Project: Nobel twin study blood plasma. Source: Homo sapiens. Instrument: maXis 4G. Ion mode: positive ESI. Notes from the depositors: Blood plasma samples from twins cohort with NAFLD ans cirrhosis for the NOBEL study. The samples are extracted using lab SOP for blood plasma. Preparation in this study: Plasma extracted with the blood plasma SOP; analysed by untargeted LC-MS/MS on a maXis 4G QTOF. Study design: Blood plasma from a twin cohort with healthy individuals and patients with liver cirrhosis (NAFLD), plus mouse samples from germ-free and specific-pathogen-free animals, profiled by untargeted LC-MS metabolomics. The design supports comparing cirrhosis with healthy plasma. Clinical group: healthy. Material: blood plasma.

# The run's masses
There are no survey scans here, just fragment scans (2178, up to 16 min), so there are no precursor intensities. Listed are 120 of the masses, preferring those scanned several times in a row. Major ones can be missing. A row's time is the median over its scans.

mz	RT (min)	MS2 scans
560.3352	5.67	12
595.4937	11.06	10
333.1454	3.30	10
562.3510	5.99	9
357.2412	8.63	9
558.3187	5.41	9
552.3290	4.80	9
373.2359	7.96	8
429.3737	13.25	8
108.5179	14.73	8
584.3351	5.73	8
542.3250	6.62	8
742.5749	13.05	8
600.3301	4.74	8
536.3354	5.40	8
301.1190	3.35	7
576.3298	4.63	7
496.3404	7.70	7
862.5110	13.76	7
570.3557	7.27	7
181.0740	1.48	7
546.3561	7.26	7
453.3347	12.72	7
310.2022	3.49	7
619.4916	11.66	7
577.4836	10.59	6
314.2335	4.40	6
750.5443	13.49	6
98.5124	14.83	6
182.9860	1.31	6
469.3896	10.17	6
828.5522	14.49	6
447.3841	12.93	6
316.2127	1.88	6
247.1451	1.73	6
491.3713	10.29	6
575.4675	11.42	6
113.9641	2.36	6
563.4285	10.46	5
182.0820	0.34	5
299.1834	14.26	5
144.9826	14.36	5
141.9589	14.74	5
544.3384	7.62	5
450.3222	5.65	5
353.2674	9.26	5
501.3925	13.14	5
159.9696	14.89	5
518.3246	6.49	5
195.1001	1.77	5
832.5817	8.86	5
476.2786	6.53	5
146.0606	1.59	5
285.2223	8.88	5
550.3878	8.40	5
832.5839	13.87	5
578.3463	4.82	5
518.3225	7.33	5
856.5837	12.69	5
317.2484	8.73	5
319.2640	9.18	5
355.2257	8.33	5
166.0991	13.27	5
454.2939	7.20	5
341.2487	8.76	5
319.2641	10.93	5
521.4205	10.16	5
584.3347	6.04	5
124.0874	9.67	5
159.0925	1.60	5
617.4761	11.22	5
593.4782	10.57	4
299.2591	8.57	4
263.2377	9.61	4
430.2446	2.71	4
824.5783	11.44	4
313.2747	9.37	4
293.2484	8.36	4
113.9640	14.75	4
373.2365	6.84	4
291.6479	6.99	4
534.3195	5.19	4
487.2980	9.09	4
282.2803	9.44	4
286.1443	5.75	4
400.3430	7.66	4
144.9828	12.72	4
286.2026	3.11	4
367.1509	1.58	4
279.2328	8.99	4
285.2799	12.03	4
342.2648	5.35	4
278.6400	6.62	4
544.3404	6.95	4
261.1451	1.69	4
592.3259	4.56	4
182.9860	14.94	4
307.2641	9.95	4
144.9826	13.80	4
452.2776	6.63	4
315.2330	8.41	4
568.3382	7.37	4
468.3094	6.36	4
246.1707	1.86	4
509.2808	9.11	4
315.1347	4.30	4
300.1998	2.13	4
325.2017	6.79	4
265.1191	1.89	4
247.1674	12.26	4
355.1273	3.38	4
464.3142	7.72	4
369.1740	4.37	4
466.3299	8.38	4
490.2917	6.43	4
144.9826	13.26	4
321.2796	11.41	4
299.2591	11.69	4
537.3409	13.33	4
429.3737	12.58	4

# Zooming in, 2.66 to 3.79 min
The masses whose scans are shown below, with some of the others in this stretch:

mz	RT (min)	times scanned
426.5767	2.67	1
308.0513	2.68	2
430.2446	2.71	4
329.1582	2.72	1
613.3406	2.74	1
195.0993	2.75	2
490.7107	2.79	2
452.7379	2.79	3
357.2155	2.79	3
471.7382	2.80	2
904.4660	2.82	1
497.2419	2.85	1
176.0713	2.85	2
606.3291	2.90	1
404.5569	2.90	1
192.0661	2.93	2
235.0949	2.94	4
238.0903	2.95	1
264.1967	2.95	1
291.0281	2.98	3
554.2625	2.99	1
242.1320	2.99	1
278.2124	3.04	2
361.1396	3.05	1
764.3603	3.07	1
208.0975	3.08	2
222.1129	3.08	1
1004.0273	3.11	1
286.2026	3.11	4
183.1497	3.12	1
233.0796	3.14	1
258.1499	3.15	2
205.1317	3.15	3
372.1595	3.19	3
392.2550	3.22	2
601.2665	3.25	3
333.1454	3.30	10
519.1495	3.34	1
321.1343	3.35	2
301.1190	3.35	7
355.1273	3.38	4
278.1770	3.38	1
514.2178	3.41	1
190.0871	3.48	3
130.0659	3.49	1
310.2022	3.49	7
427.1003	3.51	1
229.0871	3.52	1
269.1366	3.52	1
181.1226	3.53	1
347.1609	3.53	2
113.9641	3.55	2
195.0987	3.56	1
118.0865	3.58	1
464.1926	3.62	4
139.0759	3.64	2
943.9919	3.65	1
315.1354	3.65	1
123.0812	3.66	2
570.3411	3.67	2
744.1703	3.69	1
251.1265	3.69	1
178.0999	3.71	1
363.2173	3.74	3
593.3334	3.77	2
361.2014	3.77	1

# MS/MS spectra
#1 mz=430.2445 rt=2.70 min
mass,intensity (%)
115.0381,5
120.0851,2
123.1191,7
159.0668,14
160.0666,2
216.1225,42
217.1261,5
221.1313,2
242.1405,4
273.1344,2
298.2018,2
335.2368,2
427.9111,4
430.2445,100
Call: Ion formula probably C21H36NO8+. This scan alone may not settle the call. (p = 0.80).
Annotated peaks: 115.0381 = C5H7O3+ | 159.0668 = C7H11O4+ | 216.1225 = C10H18NO4+ | 242.1405 = C12H20NO4+ | 273.1344 = C13H21O6+ | 298.2018 = C16H28NO4+ | 430.2445 = C21H36NO8+ (precursor)

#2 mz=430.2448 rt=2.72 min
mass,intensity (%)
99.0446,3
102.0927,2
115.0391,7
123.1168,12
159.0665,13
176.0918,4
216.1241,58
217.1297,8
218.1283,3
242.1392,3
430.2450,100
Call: Tentatively COC(=O)CCC(=O)OCCN1C(C)(C)CC(OC(=O)CCC(=O)OC)CC1(C)C or a related isomer (C21H35NO8, [M+H]+). (p = 0.53). Class: Carboxylic acids and derivatives.
Possible structures for C21H35NO8 [M+H]+ (probability): COC(=O)CCC(=O)OCCN1C(C)(C)CC(OC(=O)CCC(=O)OC)CC1(C)C 0.45 | other 0.55
Annotated peaks: 99.0446 = C5H7O2+ | 102.0927 = C5H12NO+ | 115.0391 = C5H7O3+ | 123.1168 = C9H15+ | 159.0665 = C7H11O4+ | 176.0918 = C7H14NO4+ | 216.1241 = C10H18NO4+ | 242.1392 = C12H20NO4+ | 430.2450 = C21H36NO8+ (precursor)

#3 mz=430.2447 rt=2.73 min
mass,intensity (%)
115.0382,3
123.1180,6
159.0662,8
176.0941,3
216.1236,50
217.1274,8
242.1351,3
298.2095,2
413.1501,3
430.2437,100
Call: Tentatively COC(=O)CCC(=O)OCCN1C(C)(C)CC(OC(=O)CCC(=O)OC)CC1(C)C (C21H35NO8, [M+H]+). (p = 0.63). Class: Carboxylic acids and derivatives. This scan alone may not settle the call.
Possible structures for C21H35NO8 [M+H]+ (probability): COC(=O)CCC(=O)OCCN1C(C)(C)CC(OC(=O)CCC(=O)OC)CC1(C)C 0.63 | other 0.37
Annotated peaks: 115.0382 = C5H7O3+ | 123.1180 = C9H15+ | 159.0662 = C7H11O4+ | 216.1236 = C10H18NO4+ | 430.2437 = C21H36NO8+ (precursor)

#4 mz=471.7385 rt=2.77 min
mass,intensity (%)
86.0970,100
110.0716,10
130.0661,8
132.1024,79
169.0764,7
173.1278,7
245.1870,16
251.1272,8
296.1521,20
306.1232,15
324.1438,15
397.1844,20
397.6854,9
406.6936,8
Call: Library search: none. No formula scored well. By mass alone: 130.0661 C9H8N+, 86.0970 C5H12N+. Commonly read as 86.0970 (leucine or isoleucine immonium), though other structures fit.

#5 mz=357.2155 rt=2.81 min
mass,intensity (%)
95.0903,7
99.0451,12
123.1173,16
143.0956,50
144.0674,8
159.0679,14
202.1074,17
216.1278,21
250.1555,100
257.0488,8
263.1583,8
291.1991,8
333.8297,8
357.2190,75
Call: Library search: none. No formula scored well. By mass alone: 123.1173 C9H15+, 99.0451 C5H7O2+.

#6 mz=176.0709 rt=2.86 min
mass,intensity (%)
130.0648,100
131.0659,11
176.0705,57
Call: Ion C10H10NO2+, likely [M+H]+ of C10H9NO2; structure open. This scan alone may not settle the call. (p = 0.92).
Possible structures for C10H9NO2 [M+H]+ (probability): Indole-3-acetic acid, O=C(O)Cc1c[nH]c2ccccc12 0.25 | 3,4-dihydroisoquinoline-3-carboxylic acid, O=C(O)C1Cc2ccccc2C=N1 0.04 | other 0.71
Annotated peaks: 130.0648 = C9H8N+ (CH2O2 lost) | 176.0705 = C10H10NO2+ (precursor)

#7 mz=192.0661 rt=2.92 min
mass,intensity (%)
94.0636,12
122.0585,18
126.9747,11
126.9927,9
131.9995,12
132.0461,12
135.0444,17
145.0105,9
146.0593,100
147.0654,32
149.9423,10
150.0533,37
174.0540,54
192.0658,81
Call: Ion C10H10NO3+, likely [M+H]+ of C10H9NO3; structure open.

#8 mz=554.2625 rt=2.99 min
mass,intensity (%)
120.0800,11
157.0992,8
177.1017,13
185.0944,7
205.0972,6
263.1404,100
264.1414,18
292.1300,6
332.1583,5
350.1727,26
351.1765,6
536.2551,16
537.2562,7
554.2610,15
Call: Ion C28H36N5O7+, likely [M+H]+ of C28H35N5O7; structure open. (p = 0.95). Class: Polypeptides.
Possible structures for C28H35N5O7 [M+H]+ (probability): NCC(=O)NC(Cc1ccccc1)C(=O)NC(CO)C(=O)N1CCCC1C(=O)NC(Cc1ccccc1)C(=O)O 0.57 | other 0.43
Annotated peaks: 120.0800 = C8H10N+ | 205.0972 = C11H13N2O2+ | 263.1404 = C14H19N2O3+ | 292.1300 = C14H18N3O4+ | 332.1583 = C12H22N5O6+ | 350.1727 = C17H24N3O5+ | 536.2551 = C28H34N5O6+ (H2O lost) | 554.2610 = C28H36N5O7+ (precursor)

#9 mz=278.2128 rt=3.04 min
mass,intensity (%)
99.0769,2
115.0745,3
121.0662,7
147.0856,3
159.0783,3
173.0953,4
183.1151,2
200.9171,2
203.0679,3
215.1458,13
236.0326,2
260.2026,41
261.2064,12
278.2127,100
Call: Ion C17H28NO2+, likely [M+H]+ of C17H27NO2; structure open. (p = 0.98).
Possible structures for C17H27NO2 [M+H]+ (probability): COc1cccc(C2(O)CCCCC2CCN(C)C)c1 0.38 | Venlafaxine, COc1ccc(C(CN(C)C)C2(O)CCCCC2)cc1 0.11 | other 0.51
Annotated peaks: 115.0745 = C6H11O2+ | 121.0662 = C8H9O+ | 260.2026 = C17H26NO+ (H2O lost) | 278.2127 = C17H28NO2+ (precursor)

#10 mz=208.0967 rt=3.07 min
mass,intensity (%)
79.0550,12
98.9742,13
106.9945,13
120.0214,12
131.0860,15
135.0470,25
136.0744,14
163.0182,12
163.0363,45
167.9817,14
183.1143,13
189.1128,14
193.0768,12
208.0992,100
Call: Ion formula probably C11H14NO3+.

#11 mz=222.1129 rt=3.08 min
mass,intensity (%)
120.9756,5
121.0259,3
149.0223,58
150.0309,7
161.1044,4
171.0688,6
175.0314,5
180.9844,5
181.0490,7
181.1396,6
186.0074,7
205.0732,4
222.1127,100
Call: Ion formula probably C12H16NO3+. This spectrum alone may not be enough to confirm it.

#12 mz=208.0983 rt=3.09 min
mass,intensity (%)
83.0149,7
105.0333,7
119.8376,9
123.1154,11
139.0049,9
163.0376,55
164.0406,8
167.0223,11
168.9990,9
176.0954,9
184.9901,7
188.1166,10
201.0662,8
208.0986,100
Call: Ion formula probably C11H14NO3+. This scan alone may not settle the call.

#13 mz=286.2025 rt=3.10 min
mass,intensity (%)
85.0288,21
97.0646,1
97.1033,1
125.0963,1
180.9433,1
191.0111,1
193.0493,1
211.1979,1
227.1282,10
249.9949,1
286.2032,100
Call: Ion formula C15H28NO4+; adduct and structure open. (p = 0.99). Class: Fatty Acyls.
Annotated peaks: 85.0288 = C4H5O2+ | 97.0646 = C6H9O+ | 125.0963 = C8H13O+ | 227.1282 = C12H19O4+ (C3H9N lost) | 286.2032 = C15H28NO4+ (precursor)

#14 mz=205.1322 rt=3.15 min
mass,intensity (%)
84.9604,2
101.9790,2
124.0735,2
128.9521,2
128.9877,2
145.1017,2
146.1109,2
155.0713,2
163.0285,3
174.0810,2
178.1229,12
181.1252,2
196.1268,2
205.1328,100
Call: Ion formula C10H18N2NaO+; adduct and structure open. This scan alone may not settle the call.

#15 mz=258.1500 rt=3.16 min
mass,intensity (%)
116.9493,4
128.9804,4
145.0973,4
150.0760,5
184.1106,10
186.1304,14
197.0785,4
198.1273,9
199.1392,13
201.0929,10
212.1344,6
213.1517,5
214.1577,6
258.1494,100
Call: Ion C16H20NO2+, likely [M+H]+ of C16H19NO2; structure open.

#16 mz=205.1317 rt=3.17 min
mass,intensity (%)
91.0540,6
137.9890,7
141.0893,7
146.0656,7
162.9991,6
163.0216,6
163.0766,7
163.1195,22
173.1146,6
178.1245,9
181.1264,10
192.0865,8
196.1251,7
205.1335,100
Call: Ion formula C10H18N2NaO+; adduct and structure open. This scan alone may not settle the call.

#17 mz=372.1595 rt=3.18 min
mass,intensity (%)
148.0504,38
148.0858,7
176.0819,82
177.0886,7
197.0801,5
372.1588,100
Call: Tentatively Trazodone, O=c1n(CCCN2CCN(c3cccc(Cl)c3)CC2)nc2ccccn12 (C19H22ClN5O, [M+H]+). (p = 0.52). Class: Diazinanes. This scan alone may not settle the call.
Possible structures for C19H22ClN5O [M+H]+ (probability): Trazodone, O=c1n(CCCN2CCN(c3cccc(Cl)c3)CC2)nc2ccccn12 0.52 | other 0.48
Annotated peaks: 148.0504 = C7H6N3O+ | 176.0819 = C9H10N3O+ | 372.1588 = C19H23ClN5O+ (precursor)

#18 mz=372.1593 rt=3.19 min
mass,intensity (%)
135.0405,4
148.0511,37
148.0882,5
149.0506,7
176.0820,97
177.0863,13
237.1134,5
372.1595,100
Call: Trazodone, O=c1n(CCCN2CCN(c3cccc(Cl)c3)CC2)nc2ccccn12; C19H22ClN5O, [M+H]+. No standard was run. (p = 0.96). Class: Diazinanes.
Possible structures for C19H22ClN5O [M+H]+ (probability): Trazodone, O=c1n(CCCN2CCN(c3cccc(Cl)c3)CC2)nc2ccccn12 0.96 | other 0.04
Annotated peaks: 148.0511 = C7H6N3O+ from *Cn1nc2ccccn2c1=O | 176.0820 = C9H10N3O+ from *CCCn1nc2ccccn2c1=O | 237.1134 = C14H13N4+ | 372.1595 = C19H23ClN5O+ (precursor)

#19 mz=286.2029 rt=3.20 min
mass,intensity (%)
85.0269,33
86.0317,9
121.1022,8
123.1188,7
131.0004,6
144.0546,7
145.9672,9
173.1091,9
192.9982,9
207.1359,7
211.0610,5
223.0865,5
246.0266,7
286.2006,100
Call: Ion formula C15H28NO4+; adduct and structure open. This scan alone may not settle the call.

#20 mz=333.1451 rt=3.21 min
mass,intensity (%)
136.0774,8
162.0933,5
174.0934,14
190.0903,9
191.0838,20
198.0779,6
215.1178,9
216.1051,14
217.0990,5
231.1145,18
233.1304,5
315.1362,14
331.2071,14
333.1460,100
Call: Ion formula C17H21N2O5+; adduct and structure open. This scan alone may not settle the call.

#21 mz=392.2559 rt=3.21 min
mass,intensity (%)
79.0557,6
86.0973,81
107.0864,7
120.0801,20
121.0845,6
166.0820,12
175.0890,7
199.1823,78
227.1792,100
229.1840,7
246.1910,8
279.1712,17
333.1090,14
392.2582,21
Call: Ion C21H34N3O4+, likely [M+H]+ of C21H33N3O4; structure open. (p = 0.80).
Possible structures for C21H33N3O4 [M+H]+ (probability): Leu-Leu-Phe, CC(C)CC(N)C(=O)NC(CC(C)C)C(=O)NC(Cc1ccccc1)C(=O)O 0.14 | Ile-Leu-Phe, CCC(C)C(N)C(=O)NC(CC(C)C)C(=O)NC(Cc1ccccc1)C(=O)O 0.12 | Leu-Ile-Phe, CCC(C)C(NC(=O)C(N)CC(C)C)C(=O)NC(Cc1ccccc1)C(=O)O 0.10 | Ile-Ile-Phe, CCC(C)C(N)C(=O)NC(C(=O)NC(Cc1ccccc1)C(=O)O)C(C)CC 0.08 | CCCCC(N)C(=O)NC(CC(C)C)C(=O)NC(Cc1ccccc1)C(=O)O 0.07 | other 0.49
Annotated peaks: 86.0973 = C5H12N+ | 107.0864 = C8H11+ | 120.0801 = C8H10N+ | 166.0820 = C4H12N3O4+ | 199.1823 = C11H23N2O+ | 227.1792 = C17H23+ | 279.1712 = C15H23N2O3+ | 392.2582 = C21H34N3O4+ (precursor)

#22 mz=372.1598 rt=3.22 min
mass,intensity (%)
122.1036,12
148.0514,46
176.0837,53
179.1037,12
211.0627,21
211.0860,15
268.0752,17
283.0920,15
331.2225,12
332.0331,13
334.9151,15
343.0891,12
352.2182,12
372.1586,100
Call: Tentatively Trazodone, O=c1n(CCCN2CCN(c3cccc(Cl)c3)CC2)nc2ccccn12 (C19H22ClN5O, [M+H]+).

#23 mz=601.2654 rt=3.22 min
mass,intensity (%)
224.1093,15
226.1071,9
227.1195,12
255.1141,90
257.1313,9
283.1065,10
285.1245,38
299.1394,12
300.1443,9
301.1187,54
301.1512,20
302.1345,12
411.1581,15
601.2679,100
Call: Ion C33H37N4O7+, likely [M+H]+ of C33H36N4O7; structure open. (p = 0.94). Class: Tetrapyrroles and derivatives.
Annotated peaks: 224.1093 = C15H14NO+ | 226.1071 = C11H16NO4+ | 227.1195 = C14H15N2O+ | 255.1141 = C15H15N2O2+ | 257.1313 = C20H17+ | 285.1245 = C16H17N2O3+ | 299.1394 = C17H19N2O3+ | 300.1443 = C14H22NO6+ | 301.1187 = C16H17N2O4+ | 301.1512 = C12H21N4O5+ | 302.1345 = C12H20N3O6+ | 601.2679 = C33H37N4O7+ (precursor)

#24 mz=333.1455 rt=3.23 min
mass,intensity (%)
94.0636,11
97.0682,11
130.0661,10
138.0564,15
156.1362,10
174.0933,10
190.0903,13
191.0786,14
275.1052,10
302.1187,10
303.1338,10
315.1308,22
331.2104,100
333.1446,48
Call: Ion formula C17H21N2O5+; adduct and structure open. This scan alone may not settle the call. Much of the strong signal is not assigned to this ion.

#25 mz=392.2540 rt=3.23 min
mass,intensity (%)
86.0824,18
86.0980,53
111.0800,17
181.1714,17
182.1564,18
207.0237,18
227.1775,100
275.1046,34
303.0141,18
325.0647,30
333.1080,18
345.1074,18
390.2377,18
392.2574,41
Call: Ion formula probably C21H34N3O4+. Much of the strong signal is not assigned to this ion.

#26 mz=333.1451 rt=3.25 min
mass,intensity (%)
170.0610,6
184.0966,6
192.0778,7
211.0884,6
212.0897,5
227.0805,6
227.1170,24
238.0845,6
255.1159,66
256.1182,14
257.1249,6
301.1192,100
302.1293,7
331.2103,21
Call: Ion C17H21N2O5+, likely [M+H]+ of C17H20N2O5; structure open. (p = 0.90).
Annotated peaks: 170.0610 = C11H8NO+ | 184.0966 = C9H14NO3+ | 211.0884 = C13H11N2O+ | 227.0805 = C13H11N2O2+ | 227.1170 = C14H15N2O+ | 301.1192 = C16H17N2O4+ (CH4O lost)

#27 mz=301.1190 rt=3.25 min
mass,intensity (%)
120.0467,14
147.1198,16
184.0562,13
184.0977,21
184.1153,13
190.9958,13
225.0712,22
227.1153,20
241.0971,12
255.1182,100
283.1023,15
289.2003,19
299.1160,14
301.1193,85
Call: Ion C16H17N2O4+, likely [M+H]+ of C16H16N2O4; structure open. Much of the strong signal is not assigned to this ion.

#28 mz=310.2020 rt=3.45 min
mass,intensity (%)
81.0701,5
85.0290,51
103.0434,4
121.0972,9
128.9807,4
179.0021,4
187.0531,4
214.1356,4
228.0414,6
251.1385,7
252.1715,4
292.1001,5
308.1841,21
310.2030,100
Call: Ion formula C17H28NO4+; adduct and structure open. (p = 0.93). Class: Fatty Acyls.
Annotated peaks: 81.0701 = C6H9+ | 85.0290 = C4H5O2+ | 310.2030 = C17H28NO4+ (precursor)

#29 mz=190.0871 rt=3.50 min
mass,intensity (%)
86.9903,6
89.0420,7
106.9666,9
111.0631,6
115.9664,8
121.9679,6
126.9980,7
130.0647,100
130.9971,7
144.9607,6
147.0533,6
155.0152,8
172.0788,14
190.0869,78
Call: Ion C11H12NO2+, likely [M+H]+ of C11H11NO2; structure open. (p = 0.92).
Possible structures for C11H11NO2 [M+H]+ (probability): Indole-3-propionic acid, O=C(O)CCc1c[nH]c2ccccc12 0.29 | other 0.71
Annotated peaks: 130.0647 = C9H8N+ (C2H4O2 lost) | 190.0869 = C11H12NO2+ (precursor)

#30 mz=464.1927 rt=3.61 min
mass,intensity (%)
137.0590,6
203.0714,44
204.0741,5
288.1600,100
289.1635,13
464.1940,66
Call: Ion C23H30NO9+, likely [M+H]+ of C23H29NO9; structure open. (p = 0.94). Class: Organooxygen compounds.
Possible structures for C23H29NO9 [M+H]+ (probability): COc1cc(C=CC=CC(=O)N2CCCCC2)ccc1OC1OC(C(=O)O)C(O)C(O)C1O (in silico) 0.20 | other 0.80
Annotated peaks: 137.0590 = C8H9O2+ | 203.0714 = C12H11O3+ | 288.1600 = C17H22NO3+ | 464.1940 = C23H30NO9+ (precursor)

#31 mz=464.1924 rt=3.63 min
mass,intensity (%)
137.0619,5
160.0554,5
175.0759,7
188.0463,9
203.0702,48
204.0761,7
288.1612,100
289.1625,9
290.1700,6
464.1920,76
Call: Ion C23H30NO9+, likely [M+H]+ of C23H29NO9; structure open. (p = 0.94). Class: Organooxygen compounds.
Possible structures for C23H29NO9 [M+H]+ (probability): COc1cc(C=CC=CC(=O)N2CCCCC2)ccc1OC1OC(C(=O)O)C(O)C(O)C1O (in silico) 0.21 | COc1ccc(C=CC=CC(=O)N2CCCCC2)cc1OC1OC(C(=O)O)C(O)C(O)C1O (in silico) 0.03 | other 0.76
Annotated peaks: 175.0759 = C11H11O2+ | 203.0702 = C12H11O3+ | 288.1612 = C17H22NO3+ | 464.1920 = C23H30NO9+ (precursor)

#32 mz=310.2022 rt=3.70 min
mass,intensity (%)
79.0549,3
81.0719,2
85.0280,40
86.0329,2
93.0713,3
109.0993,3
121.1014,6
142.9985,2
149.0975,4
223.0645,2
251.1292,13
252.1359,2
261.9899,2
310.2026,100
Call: Ion formula C17H28NO4+; adduct and structure open. (p = 1.00). Class: Fatty Acyls.
Annotated peaks: 79.0549 = C6H7+ | 85.0280 = C4H5O2+ | 93.0713 = C7H9+ | 121.1014 = C9H13+ | 149.0975 = C10H13O+ | 251.1292 = C14H19O4+ (C3H9N lost) | 310.2026 = C17H28NO4+ (precursor)

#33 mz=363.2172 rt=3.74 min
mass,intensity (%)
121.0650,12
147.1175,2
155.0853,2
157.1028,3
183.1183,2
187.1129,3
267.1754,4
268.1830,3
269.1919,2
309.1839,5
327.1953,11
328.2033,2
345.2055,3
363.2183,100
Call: Level 3: C21H30O5 | [M+H]+ | Hydrocortisone or isomer | CC12CCC(=O)C=C1CCC1C2C(O)CC2(C)C1CCC2(O)C(=O)CO. Compound class: Lipids and lipid-like molecules / Steroids and steroid derivatives.
Annotated peaks: 121.0650 = C8H9O+ | 147.1175 = C11H15+ | 155.0853 = C12H11+ | 157.1028 = C12H13+ | 183.1183 = C14H15+ | 187.1129 = C13H15O+ | 267.1754 = C19H23O+ | 269.1919 = C19H25O+ (C2H6O4 lost) | 309.1839 = C21H25O2+ (3 H2O lost) | 327.1953 = C21H27O3+ (2 H2O lost) | 345.2055 = C21H29O4+ (H2O lost) | 363.2183 = C21H31O5+ (precursor)

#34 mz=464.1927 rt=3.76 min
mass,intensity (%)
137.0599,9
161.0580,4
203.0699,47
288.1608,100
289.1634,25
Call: Ion C23H30NO9+, likely [M+H]+ of C23H29NO9; structure open. (p = 0.94). Class: Organooxygen compounds.
Possible structures for C23H29NO9 [M+H]+ (probability): COc1cc(C=CC=CC(=O)N2CCCCC2)ccc1OC1OC(C(=O)O)C(O)C(O)C1O (in silico) 0.21 | COc1ccc(C=CC=CC(=O)N2CCCCC2)cc1OC1OC(C(=O)O)C(O)C(O)C1O (in silico) 0.03 | other 0.76
Annotated peaks: 137.0599 = C8H9O2+ | 203.0699 = C12H11O3+ | 288.1608 = C17H22NO3+

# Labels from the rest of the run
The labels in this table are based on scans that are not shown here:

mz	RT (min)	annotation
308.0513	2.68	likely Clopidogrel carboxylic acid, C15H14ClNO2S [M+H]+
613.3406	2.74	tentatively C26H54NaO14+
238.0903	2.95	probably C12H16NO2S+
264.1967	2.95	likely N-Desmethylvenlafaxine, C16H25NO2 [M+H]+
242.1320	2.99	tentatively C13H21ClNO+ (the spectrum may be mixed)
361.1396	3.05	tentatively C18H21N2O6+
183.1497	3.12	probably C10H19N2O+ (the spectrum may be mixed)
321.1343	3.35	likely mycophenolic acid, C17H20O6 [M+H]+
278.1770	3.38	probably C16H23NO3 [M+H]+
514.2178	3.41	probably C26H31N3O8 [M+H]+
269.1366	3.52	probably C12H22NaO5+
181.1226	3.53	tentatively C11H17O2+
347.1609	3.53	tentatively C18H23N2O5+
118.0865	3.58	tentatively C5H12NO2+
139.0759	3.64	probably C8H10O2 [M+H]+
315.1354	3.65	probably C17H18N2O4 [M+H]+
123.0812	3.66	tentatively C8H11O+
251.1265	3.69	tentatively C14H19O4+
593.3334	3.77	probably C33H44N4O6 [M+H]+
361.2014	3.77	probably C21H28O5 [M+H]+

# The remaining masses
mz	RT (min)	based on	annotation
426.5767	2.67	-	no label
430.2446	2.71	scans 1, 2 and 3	tentatively COC(=O)CCC(=O)OCCN1C(C)(C)CC(OC(=O)CCC(=O)OC)CC1(C)C or an isomer, C21H35NO8 [M+H]+, usually a lab contaminant
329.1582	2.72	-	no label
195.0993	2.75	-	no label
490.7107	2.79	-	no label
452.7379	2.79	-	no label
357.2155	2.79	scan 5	no label
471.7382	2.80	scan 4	no label
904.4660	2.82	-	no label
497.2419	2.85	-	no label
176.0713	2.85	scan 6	probably C10H9NO2 [M+H]+
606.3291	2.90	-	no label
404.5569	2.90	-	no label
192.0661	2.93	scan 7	probably C10H9NO3 [M+H]+
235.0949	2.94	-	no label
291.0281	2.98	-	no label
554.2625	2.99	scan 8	probably C28H35N5O7 [M+H]+
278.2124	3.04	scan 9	probably C17H27NO2 [M+H]+
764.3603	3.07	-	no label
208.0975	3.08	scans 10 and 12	tentatively C11H14NO3+
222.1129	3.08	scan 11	tentatively C12H16NO3+
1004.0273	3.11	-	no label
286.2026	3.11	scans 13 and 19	C15H28NO4+
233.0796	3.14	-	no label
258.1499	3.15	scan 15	probably C16H19NO2 [M+H]+
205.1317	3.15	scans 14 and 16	probably C10H18N2NaO+
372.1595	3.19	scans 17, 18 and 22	Trazodone, C19H22ClN5O [M+H]+
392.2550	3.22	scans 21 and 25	probably C21H33N3O4 [M+H]+
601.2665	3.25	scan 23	probably C33H36N4O7 [M+H]+
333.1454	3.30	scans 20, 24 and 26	probably C17H20N2O5 [M+H]+
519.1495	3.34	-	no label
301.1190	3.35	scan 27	probably C16H16N2O4 [M+H]+ (the spectrum may be mixed)
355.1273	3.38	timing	probably [M+Na]+ of the molecule that gives 333.1454 (C17H20N2O5)
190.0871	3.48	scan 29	probably C11H11NO2 [M+H]+
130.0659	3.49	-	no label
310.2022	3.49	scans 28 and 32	C17H28NO4+
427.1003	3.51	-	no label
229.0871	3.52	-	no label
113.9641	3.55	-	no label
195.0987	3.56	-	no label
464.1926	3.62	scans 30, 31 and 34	probably C23H29NO9 [M+H]+
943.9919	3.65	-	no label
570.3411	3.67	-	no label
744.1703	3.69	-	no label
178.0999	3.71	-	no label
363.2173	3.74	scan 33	tentatively Hydrocortisone or an isomer, C21H30O5 [M+H]+

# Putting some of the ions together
- At 3.30 min, 2 masses probably come from one molecule, C17H20N2O5: 333.1454 [M+H]+ and 355.1273 [M+Na]+.